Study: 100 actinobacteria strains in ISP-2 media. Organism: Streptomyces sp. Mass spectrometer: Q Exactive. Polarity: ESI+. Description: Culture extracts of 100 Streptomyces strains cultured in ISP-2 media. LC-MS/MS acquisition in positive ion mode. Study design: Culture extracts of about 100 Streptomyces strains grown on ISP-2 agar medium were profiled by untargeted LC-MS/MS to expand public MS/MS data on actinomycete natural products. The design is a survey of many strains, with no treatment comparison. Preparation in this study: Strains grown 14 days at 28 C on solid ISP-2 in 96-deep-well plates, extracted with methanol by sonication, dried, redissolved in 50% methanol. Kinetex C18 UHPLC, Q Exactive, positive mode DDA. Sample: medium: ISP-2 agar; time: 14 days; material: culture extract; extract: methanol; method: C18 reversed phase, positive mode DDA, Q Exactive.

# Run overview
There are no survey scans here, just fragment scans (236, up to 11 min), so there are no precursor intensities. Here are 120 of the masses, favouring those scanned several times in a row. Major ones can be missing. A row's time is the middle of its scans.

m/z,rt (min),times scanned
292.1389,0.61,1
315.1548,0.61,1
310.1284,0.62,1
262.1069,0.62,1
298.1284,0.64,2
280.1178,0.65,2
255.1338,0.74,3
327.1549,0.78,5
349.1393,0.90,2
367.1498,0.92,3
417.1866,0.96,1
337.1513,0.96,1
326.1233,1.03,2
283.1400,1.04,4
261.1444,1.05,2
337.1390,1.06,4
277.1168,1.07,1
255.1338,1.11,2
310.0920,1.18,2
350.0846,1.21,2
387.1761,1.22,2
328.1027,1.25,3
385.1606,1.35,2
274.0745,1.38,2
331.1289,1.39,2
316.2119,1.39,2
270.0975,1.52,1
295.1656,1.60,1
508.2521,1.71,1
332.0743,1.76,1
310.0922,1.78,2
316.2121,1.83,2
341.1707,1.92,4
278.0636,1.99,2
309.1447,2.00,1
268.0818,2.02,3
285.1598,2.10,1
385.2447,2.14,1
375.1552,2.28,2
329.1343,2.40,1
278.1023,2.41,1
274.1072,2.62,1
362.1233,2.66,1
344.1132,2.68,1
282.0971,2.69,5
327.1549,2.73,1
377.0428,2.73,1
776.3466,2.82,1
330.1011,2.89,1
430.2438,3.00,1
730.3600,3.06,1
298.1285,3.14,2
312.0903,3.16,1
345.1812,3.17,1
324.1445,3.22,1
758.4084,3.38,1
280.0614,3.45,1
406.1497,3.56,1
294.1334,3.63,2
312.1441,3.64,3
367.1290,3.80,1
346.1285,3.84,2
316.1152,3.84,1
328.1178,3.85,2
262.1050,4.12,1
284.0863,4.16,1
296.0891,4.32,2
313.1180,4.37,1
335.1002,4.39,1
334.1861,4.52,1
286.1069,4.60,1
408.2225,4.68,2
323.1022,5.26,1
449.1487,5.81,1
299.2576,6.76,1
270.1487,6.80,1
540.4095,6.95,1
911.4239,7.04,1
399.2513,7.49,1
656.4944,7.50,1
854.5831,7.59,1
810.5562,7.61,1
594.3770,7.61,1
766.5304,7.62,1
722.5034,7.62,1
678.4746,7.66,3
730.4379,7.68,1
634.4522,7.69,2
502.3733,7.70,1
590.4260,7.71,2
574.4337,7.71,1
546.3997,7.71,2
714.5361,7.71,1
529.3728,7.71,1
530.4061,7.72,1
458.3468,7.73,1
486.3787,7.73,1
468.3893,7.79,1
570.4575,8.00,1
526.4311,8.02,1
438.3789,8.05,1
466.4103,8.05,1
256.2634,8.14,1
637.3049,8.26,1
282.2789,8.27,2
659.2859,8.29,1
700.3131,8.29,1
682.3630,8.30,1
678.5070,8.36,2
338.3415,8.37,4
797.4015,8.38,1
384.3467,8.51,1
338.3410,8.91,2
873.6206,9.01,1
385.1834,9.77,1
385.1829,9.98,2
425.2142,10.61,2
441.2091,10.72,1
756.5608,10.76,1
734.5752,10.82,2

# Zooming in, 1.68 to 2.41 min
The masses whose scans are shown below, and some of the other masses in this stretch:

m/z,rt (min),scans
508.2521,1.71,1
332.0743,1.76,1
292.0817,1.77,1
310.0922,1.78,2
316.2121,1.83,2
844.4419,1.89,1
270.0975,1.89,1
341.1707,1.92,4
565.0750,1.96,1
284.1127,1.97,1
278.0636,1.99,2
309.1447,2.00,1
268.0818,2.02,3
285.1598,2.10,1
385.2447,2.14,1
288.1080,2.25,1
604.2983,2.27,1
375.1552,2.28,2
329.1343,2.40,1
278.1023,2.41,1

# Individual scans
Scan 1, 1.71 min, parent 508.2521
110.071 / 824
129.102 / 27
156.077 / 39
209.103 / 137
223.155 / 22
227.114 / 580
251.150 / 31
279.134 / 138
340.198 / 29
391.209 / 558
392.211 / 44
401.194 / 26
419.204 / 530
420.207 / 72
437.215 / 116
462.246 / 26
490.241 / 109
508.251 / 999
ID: Likely formula C22H33N7O7 ([M+H]+, ion C22H34N7O7+). Estimated probability 0.94.
Peak assignments: 508.251 precursor; 490.241 C22H32N7O6+ (loss of H2O); 437.215 C19H29N6O6+ (loss of C3H5NO); 419.204 C19H27N6O5+ (loss of C3H7NO2); 391.209 C18H27N6O4+; 227.114 C9H15N4O3+; 209.103 C9H13N4O2+; 156.077 C6H10N3O2+; 110.071 C5H8N3+

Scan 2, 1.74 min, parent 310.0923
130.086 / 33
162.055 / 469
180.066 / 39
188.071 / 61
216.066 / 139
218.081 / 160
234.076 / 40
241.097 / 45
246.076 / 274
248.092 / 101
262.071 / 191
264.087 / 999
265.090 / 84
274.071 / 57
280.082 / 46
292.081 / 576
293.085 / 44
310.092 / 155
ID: Likely formula C14H15NO7 ([M+H]+, ion C14H16NO7+). Estimated probability 0.86. Class: Carboxylic acids and derivatives.
Peak assignments: 310.092 precursor; 292.081 C14H14NO6+ (loss of H2O); 280.082 C13H14NO6+ (loss of CH2O); 274.071 C14H12NO5+ (loss of 2 H2O); 264.087 C13H14NO5+ (loss of CH2O2); 262.071 C13H12NO5+ (loss of CH4O2); 248.092 C13H14NO4+ (loss of CH2O3); 246.076 C13H12NO4+ (loss of CH2O2 + H2O); 218.081 C12H12NO3+ (loss of C2H4O4); 216.066 C12H10NO3+ (loss of C2H6O4); 188.071 C11H10NO2+; 162.055 C9H8NO2+

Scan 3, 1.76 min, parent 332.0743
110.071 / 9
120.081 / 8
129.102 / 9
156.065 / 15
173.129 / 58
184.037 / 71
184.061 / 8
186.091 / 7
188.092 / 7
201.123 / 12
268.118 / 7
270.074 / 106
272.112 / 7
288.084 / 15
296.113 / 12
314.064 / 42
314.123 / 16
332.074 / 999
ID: Appears at about the same time as scan 2, and together they fit one molecule, C14H15NO7, as [M+H]+ there and [M+Na]+ here. The ion is then C14H15NNaO7+.
Peak assignments: 332.074 precursor; 314.064 C14H13NNaO6+ (loss of H2O); 288.084 C13H15NNaO5+ (loss of CO2); 270.074 C13H13NNaO4+ (loss of CH2O3); 186.091 C12H12NO+; 184.061 C8H10NO4+; 184.037 C9H7NNaO2+; 156.065 C7H10NO3+; 120.081 C8H10N+

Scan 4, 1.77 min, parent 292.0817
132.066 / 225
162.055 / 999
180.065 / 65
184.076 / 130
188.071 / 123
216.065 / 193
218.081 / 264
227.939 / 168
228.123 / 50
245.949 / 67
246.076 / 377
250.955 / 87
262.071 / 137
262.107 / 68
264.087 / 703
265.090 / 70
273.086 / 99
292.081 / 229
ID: Comes out with scan 2, and the two masses fit one molecule, C14H15NO7, as [M+H]+ there and [M+H-H2O]+ here. That would make the ion C14H14NO6+.
Peak assignments: 292.081 precursor; 264.087 C13H14NO5+ (loss of CO); 262.071 C13H12NO5+ (loss of CH2O); 246.076 C13H12NO4+ (loss of CH2O2); 218.081 C12H12NO3+ (loss of C2H2O3); 216.065 C12H10NO3+ (loss of C2H4O3); 188.071 C11H10NO2+; 184.076 C12H10NO+; 180.065 C9H10NO3+; 162.055 C9H8NO2+

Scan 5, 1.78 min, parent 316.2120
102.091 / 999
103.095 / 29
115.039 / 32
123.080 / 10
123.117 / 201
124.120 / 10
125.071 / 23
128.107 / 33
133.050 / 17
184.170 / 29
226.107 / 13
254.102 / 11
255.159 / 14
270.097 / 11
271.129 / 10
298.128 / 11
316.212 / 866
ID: Likely formula C16H29NO5 ([M+H]+, ion C16H30NO5+). Estimated probability 0.90.
Chance of each structure for C16H29NO5 [M+H]+: COC(=O)CCC(=O)OCCN1C(C)(C)CC(O)CC1(C)C, p=0.11; CC1(C)CC(OC(=O)CCCC(=O)O)CC(C)(C)N1CCO (in silico), p=0.03; COC(=O)CCC(=O)OC1CC(C)(C)N(CCO)C(C)(C)C1 (in silico), p=0.03; none of these, p=0.83
Peak assignments: 316.212 precursor; 123.117 C9H15+; 102.091 C5H12NO+

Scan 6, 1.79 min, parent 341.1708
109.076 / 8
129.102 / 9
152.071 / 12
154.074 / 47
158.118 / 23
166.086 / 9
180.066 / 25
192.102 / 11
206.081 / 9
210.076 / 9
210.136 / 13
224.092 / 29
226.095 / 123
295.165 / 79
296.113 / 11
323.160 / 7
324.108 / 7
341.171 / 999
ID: Ion formula probably C16H25N2O6+. Estimated probability 0.87.
Peak assignments: 341.171 precursor; 323.160 C16H23N2O5+ (loss of H2O); 296.113 C14H18NO6+ (loss of C2H7N); 295.165 C15H23N2O4+ (loss of CH2O2); 226.095 C10H14N2O4+•; 224.092 C11H14NO4+; 210.136 C11H18N2O2+•; 210.076 C10H12NO4+; 206.081 C11H12NO3+; 192.102 C11H14NO2+; 180.066 C9H10NO3+; 166.086 C9H12NO2+; 158.118 C8H16NO2+; 154.074 C7H10N2O2+•; 152.071 C8H10NO2+; 129.102 C6H13N2O+; 109.076 C6H9N2+

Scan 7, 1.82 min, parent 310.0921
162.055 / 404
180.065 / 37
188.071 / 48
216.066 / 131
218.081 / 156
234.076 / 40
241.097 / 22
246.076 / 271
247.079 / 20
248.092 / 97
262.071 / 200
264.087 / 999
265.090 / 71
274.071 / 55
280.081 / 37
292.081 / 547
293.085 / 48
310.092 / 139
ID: Likely formula C14H15NO7 ([M+H]+, ion C14H16NO7+). Estimated probability 0.86.
Peak assignments: 310.092 precursor; 292.081 C14H14NO6+ (loss of H2O); 274.071 C14H12NO5+ (loss of 2 H2O); 264.087 C13H14NO5+ (loss of CH2O2); 262.071 C13H12NO5+ (loss of CH4O2); 248.092 C13H14NO4+ (loss of CH2O3); 246.076 C13H12NO4+ (loss of CH2O2 + H2O); 234.076 C12H12NO4+ (loss of C2H4O3); 218.081 C12H12NO3+ (loss of C2H4O4); 216.066 C12H10NO3+ (loss of C2H6O4); 188.071 C11H10NO2+; 162.055 C9H8NO2+

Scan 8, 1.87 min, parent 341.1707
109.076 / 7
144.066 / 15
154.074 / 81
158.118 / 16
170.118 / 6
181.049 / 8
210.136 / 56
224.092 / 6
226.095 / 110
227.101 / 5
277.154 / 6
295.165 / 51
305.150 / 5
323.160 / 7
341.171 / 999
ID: Likely formula C16H24N2O6 ([M+H]+, ion C16H25N2O6+). Estimated probability 0.72.
Peak assignments: 341.171 precursor; 323.160 C16H23N2O5+ (loss of H2O); 305.150 C16H21N2O4+ (loss of 2 H2O); 295.165 C15H23N2O4+ (loss of CH2O2); 277.154 C15H21N2O3+ (loss of CH2O2 + H2O); 227.101 C10H15N2O4+; 226.095 C10H14N2O4+•; 224.092 C11H14NO4+; 210.136 C11H18N2O2+•; 181.049 C9H9O4+; 170.118 C9H16NO2+; 158.118 C8H16NO2+; 154.074 C7H10N2O2+•; 144.066 C6H10NO3+; 109.076 C6H9N2+

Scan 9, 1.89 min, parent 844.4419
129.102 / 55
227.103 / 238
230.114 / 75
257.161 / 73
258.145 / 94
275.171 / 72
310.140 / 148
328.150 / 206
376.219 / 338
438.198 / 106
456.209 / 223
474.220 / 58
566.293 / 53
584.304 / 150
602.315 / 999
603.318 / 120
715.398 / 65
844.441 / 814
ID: Ion formula probably C36H62N9O14+. Estimated probability 0.68.
Peak assignments: 844.441 precursor; 715.398 C31H55N8O11+; 257.161 C11H21N4O3+; 129.102 C6H13N2O+

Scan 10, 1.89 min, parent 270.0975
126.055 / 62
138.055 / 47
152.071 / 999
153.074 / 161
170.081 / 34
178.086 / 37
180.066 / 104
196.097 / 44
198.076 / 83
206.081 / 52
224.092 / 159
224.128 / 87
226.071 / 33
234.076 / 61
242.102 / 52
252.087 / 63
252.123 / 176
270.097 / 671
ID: Likely formula C12H15NO6 ([M+H]+, ion C12H16NO6+). Estimated probability 0.84.
Peak assignments: 270.097 precursor; 252.087 C12H14NO5+ (loss of H2O); 242.102 C11H16NO5+ (loss of CO); 234.076 C12H12NO4+ (loss of 2 H2O); 224.092 C11H14NO4+ (loss of CH2O2); 206.081 C11H12NO3+ (loss of CH2O2 + H2O); 198.076 C9H12NO4+ (loss of C3H4O2); 196.097 C10H14NO3+ (loss of C2H2O3); 180.066 C9H10NO3+ (loss of C3H6O3); 152.071 C8H10NO2+; 138.055 C7H8NO2+; 126.055 C6H8NO2+

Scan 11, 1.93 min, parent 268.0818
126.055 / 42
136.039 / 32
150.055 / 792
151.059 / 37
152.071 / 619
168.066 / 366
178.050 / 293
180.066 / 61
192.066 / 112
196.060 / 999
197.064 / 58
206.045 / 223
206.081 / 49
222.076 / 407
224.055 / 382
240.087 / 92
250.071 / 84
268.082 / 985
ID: Likely formula C12H13NO6 ([M+H]+, ion C12H14NO6+). Estimated probability 0.86.
Peak assignments: 268.082 precursor; 250.071 C12H12NO5+ (loss of H2O); 240.087 C11H14NO5+ (loss of CO); 224.055 C10H10NO5+ (loss of C2H4O); 222.076 C11H12NO4+ (loss of CH2O2); 206.081 C11H12NO3+ (loss of CH2O3); 206.045 C10H8NO4+ (loss of C2H6O2); 196.060 C9H10NO4+ (loss of C3H4O2); 192.066 C10H10NO3+ (loss of C2H4O3); 180.066 C9H10NO3+ (loss of C3H4O3); 178.050 C9H8NO3+ (loss of C3H6O3); 168.066 C8H10NO3+; 152.071 C8H10NO2+; 150.055 C8H8NO2+; 126.055 C6H8NO2+

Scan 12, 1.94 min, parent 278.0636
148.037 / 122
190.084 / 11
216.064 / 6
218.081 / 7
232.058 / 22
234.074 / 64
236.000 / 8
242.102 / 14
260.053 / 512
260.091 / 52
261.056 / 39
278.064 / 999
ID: Likely formula C11H13NO6 ([M+Na]+, ion C11H13NNaO6+). Estimated probability 0.98.
Peak assignments: 278.064 precursor; 260.053 C11H11NNaO5+ (loss of H2O); 234.074 C10H13NNaO4+ (loss of CO2); 232.058 C10H11NNaO4+ (loss of CH2O2); 148.037 C6H7NNaO2+

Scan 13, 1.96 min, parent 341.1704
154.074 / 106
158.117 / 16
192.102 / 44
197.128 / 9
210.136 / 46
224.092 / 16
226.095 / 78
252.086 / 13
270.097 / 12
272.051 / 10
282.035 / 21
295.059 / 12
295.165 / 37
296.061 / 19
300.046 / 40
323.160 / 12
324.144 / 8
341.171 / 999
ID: Ion formula probably C16H25N2O6+. Estimated probability 0.80.
Peak assignments: 341.171 precursor; 324.144 C16H22NO6+ (loss of NH3); 323.160 C16H23N2O5+ (loss of H2O); 295.165 C15H23N2O4+ (loss of CH2O2); 270.097 C12H16NO6+ (loss of C4H9N); 252.086 C12H14NO5+ (loss of C4H11NO); 226.095 C10H14N2O4+•; 224.092 C11H14NO4+; 210.136 C11H18N2O2+•; 197.128 C10H17N2O2+; 192.102 C11H14NO2+; 158.117 C8H16NO2+; 154.074 C7H10N2O2+•

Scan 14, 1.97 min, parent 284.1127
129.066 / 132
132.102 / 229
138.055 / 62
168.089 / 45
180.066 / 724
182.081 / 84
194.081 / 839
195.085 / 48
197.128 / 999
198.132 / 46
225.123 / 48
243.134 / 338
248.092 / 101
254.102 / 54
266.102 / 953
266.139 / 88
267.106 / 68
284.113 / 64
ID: Losses from the precursor: H2O to 266.102, 2 H2O to 248.092. Small ions: 129.066 C5H9N2O2+.

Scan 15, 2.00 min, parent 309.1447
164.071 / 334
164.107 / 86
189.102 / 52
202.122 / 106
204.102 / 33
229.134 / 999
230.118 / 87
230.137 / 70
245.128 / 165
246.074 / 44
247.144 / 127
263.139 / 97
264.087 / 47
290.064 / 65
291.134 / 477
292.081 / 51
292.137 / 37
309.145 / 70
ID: Likely formula C15H20N2O5 ([M+H]+, ion C15H21N2O5+). Estimated probability 0.82. Class: Carboxylic acids and derivatives.
Peak assignments: 309.145 precursor; 291.134 C15H19N2O4+ (loss of H2O); 264.087 C13H14NO5+ (loss of C2H7N); 263.139 C14H19N2O3+ (loss of CH2O2); 247.144 C14H19N2O2+ (loss of CH2O3); 245.128 C14H17N2O2+ (loss of CH2O2 + H2O); 230.118 C14H16NO2+ (loss of CH5NO3); 229.134 C14H17N2O+ (loss of CH4O4); 202.122 C13H16NO+; 189.102 C11H13N2O+; 164.107 C10H14NO+; 164.071 C9H10NO2+

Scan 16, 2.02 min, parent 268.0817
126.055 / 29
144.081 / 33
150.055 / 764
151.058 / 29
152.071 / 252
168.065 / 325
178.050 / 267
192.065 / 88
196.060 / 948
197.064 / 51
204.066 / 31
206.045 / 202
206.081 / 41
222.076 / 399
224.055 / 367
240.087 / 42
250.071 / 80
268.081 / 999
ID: Likely formula C12H13NO6 ([M+H]+, ion C12H14NO6+). Estimated probability 0.86.
Peak assignments: 268.081 precursor; 250.071 C12H12NO5+ (loss of H2O); 240.087 C11H14NO5+ (loss of CO); 224.055 C10H10NO5+ (loss of C2H4O); 222.076 C11H12NO4+ (loss of CH2O2); 206.081 C11H12NO3+ (loss of CH2O3); 206.045 C10H8NO4+ (loss of C2H6O2); 196.060 C9H10NO4+ (loss of C3H4O2); 192.065 C10H10NO3+ (loss of C2H4O3); 178.050 C9H8NO3+ (loss of C3H6O3); 168.065 C8H10NO3+; 152.071 C8H10NO2+; 150.055 C8H8NO2+

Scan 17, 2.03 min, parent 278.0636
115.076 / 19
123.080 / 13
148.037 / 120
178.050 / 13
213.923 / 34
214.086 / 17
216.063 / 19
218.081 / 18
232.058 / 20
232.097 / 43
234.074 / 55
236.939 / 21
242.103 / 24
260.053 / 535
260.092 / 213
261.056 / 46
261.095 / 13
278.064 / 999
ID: Likely formula C11H13NO6 ([M+Na]+, ion C11H13NNaO6+). Estimated probability 0.97. Class: Carboxylic acids and derivatives.
Peak assignments: 278.064 precursor; 260.053 C11H11NNaO5+ (loss of H2O); 234.074 C10H13NNaO4+ (loss of CO2); 148.037 C6H7NNaO2+

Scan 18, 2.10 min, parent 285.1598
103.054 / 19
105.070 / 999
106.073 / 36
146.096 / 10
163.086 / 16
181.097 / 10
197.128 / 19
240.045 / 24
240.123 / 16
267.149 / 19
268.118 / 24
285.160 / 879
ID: Ion formula probably C17H21N2O2+. Estimated probability 0.57.
Peak assignments: 285.160 precursor; 105.070 C8H9+

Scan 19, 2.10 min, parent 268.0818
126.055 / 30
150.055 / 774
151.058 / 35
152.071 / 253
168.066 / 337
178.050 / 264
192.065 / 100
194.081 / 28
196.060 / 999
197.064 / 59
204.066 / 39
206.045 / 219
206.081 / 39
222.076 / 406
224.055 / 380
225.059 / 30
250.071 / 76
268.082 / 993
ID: Likely formula C12H13NO6 ([M+H]+, ion C12H14NO6+). Estimated probability 0.86.
Peak assignments: 268.082 precursor; 250.071 C12H12NO5+ (loss of H2O); 224.055 C10H10NO5+ (loss of C2H4O); 222.076 C11H12NO4+ (loss of CH2O2); 206.045 C10H8NO4+ (loss of C2H6O2); 196.060 C9H10NO4+ (loss of C3H4O2); 192.065 C10H10NO3+ (loss of C2H4O3); 178.050 C9H8NO3+ (loss of C3H6O3); 168.066 C8H10NO3+; 152.071 C8H10NO2+; 150.055 C8H8NO2+

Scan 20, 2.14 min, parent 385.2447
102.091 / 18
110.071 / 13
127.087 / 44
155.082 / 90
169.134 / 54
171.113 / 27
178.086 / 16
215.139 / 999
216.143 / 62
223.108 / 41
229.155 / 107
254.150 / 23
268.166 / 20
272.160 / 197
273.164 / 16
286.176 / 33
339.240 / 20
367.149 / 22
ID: Likely formula C18H32N4O5 ([M+H]+, ion C18H33N4O5+). Estimated probability 0.96.
Chance of each structure for C18H32N4O5 [M+H]+: CCC(C)C(N)C(=O)NCC(=O)N1CCCC1C(=O)NC(C(=O)O)C(C)C (in silico), p=0.11; CC(C)CC(N)C(=O)NCC(=O)N1CCCC1C(=O)NC(C(=O)O)C(C)C (in silico), p=0.11; none of these, p=0.78
Peak assignments: 272.160 C12H22N3O4+; 229.155 C11H21N2O3+; 223.108 C11H15N2O3+; 215.139 C10H19N2O3+; 169.134 C9H17N2O+; 155.082 C7H11N2O2+; 127.087 C6H11N2O+

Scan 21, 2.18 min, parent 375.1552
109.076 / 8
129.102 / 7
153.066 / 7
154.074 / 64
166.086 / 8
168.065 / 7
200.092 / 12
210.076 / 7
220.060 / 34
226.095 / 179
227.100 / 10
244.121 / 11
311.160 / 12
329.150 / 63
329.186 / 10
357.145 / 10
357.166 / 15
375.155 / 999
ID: Ion formula probably C19H23N2O6+. Estimated probability 0.51.
Peak assignments: 375.155 precursor; 357.145 C19H21N2O5+ (loss of H2O); 329.150 C18H21N2O4+ (loss of CH2O2); 226.095 C10H14N2O4+•; 220.060 C11H10NO4+; 210.076 C10H12NO4+; 200.092 C9H14NO4+; 166.086 C9H12NO2+; 154.074 C7H10N2O2+•; 129.102 C6H13N2O+; 109.076 C6H9N2+

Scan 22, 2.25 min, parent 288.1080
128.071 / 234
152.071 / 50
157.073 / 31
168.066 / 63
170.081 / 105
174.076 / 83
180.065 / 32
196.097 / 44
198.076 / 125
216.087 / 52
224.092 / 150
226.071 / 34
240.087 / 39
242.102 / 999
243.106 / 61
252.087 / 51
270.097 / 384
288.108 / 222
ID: Likely formula C12H17NO7 ([M+H]+, ion C12H18NO7+). Estimated probability 0.88.
Peak assignments: 288.108 precursor; 270.097 C12H16NO6+ (loss of H2O); 252.087 C12H14NO5+ (loss of 2 H2O); 242.102 C11H16NO5+ (loss of CH2O2); 224.092 C11H14NO4+ (loss of CH2O2 + H2O); 216.087 C9H14NO5+ (loss of C3H4O2); 198.076 C9H12NO4+ (loss of C3H6O3); 196.097 C10H14NO3+ (loss of C2H4O4); 174.076 C7H12NO4+; 170.081 C8H12NO3+; 168.066 C8H10NO3+; 152.071 C8H10NO2+; 128.071 C6H10NO2+

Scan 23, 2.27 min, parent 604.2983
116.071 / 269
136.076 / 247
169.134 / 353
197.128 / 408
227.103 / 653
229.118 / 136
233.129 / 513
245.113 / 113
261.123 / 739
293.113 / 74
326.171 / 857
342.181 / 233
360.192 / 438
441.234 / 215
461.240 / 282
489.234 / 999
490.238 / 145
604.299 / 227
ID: Likely beta-casochemotide-1, CC(C)C(NC(=O)C1CCCN1C(=O)C(N)Cc1ccc(O)cc1)C(=O)NC(CCC(=O)O)C(=O)N1CCCC1C(=O)O or a close isomer (C29H41N5O9, [M+H]+). Estimated probability 0.74.
Peak assignments: 604.299 precursor; 489.234 C24H33N4O7+; 461.240 C23H33N4O6+; 441.234 C20H33N4O7+; 360.192 C19H26N3O4+; 342.181 C19H24N3O3+; 326.171 C15H24N3O5+; 293.113 C14H17N2O5+; 261.123 C14H17N2O3+; 245.113 C10H17N2O5+; 233.129 C13H17N2O2+; 229.118 C10H17N2O4+; 227.103 C10H15N2O4+; 197.128 C10H17N2O2+; 169.134 C9H17N2O+; 136.076 C8H10NO+; 116.071 C5H10NO2+

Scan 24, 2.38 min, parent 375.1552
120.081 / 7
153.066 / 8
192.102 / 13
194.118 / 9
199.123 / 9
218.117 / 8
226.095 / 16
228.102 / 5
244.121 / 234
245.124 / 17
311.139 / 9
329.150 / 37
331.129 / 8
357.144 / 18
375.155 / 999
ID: Formula C19H22N2O6 ([M+H]+), rings plus double bonds: 10. No structure assigned.
Peak assignments: 375.155 precursor; 357.144 C19H21N2O5+ (loss of H2O); 329.150 C18H21N2O4+ (loss of CH2O2); 244.121 C14H16N2O2+•; 194.118 C11H16NO2+; 192.102 C11H14NO2+

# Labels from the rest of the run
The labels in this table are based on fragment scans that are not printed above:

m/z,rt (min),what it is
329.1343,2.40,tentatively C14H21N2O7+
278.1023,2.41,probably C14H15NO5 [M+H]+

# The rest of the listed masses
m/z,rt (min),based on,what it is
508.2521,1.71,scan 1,probably C22H33N7O7 [M+H]+
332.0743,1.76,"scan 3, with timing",probably [M+Na]+ of the molecule that gives 310.0922 (C14H15NO7)
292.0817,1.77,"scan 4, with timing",probably [M+H-H2O]+ of the molecule that gives 310.0922 (C14H15NO7)
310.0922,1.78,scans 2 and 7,probably C14H15NO7 [M+H]+
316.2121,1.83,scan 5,probably C16H29NO5 [M+H]+
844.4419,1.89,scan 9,tentatively C36H62N9O14+
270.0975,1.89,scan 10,probably C12H15NO6 [M+H]+
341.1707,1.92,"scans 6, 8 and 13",probably C16H24N2O6 [M+H]+
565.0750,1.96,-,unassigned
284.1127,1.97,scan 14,unassigned
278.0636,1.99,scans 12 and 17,probably C11H13NO6 [M+Na]+
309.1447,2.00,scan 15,probably C15H20N2O5 [M+H]+
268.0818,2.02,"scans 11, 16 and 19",probably C12H13NO6 [M+H]+
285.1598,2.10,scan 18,tentatively C17H21N2O2+
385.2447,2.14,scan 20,probably C18H32N4O5 [M+H]+
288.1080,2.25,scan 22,probably C12H17NO7 [M+H]+
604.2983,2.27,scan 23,"likely beta-casochemotide-1 or an isomer, C29H41N5O9 [M+H]+"
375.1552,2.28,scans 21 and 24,probably C19H22N2O6 [M+H]+

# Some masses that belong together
- At 1.78 min, 3 masses probably come from one molecule, C14H15NO7: 310.0922 [M+H]+, 332.0743 [M+Na]+ and 292.0817 [M+H-H2O]+.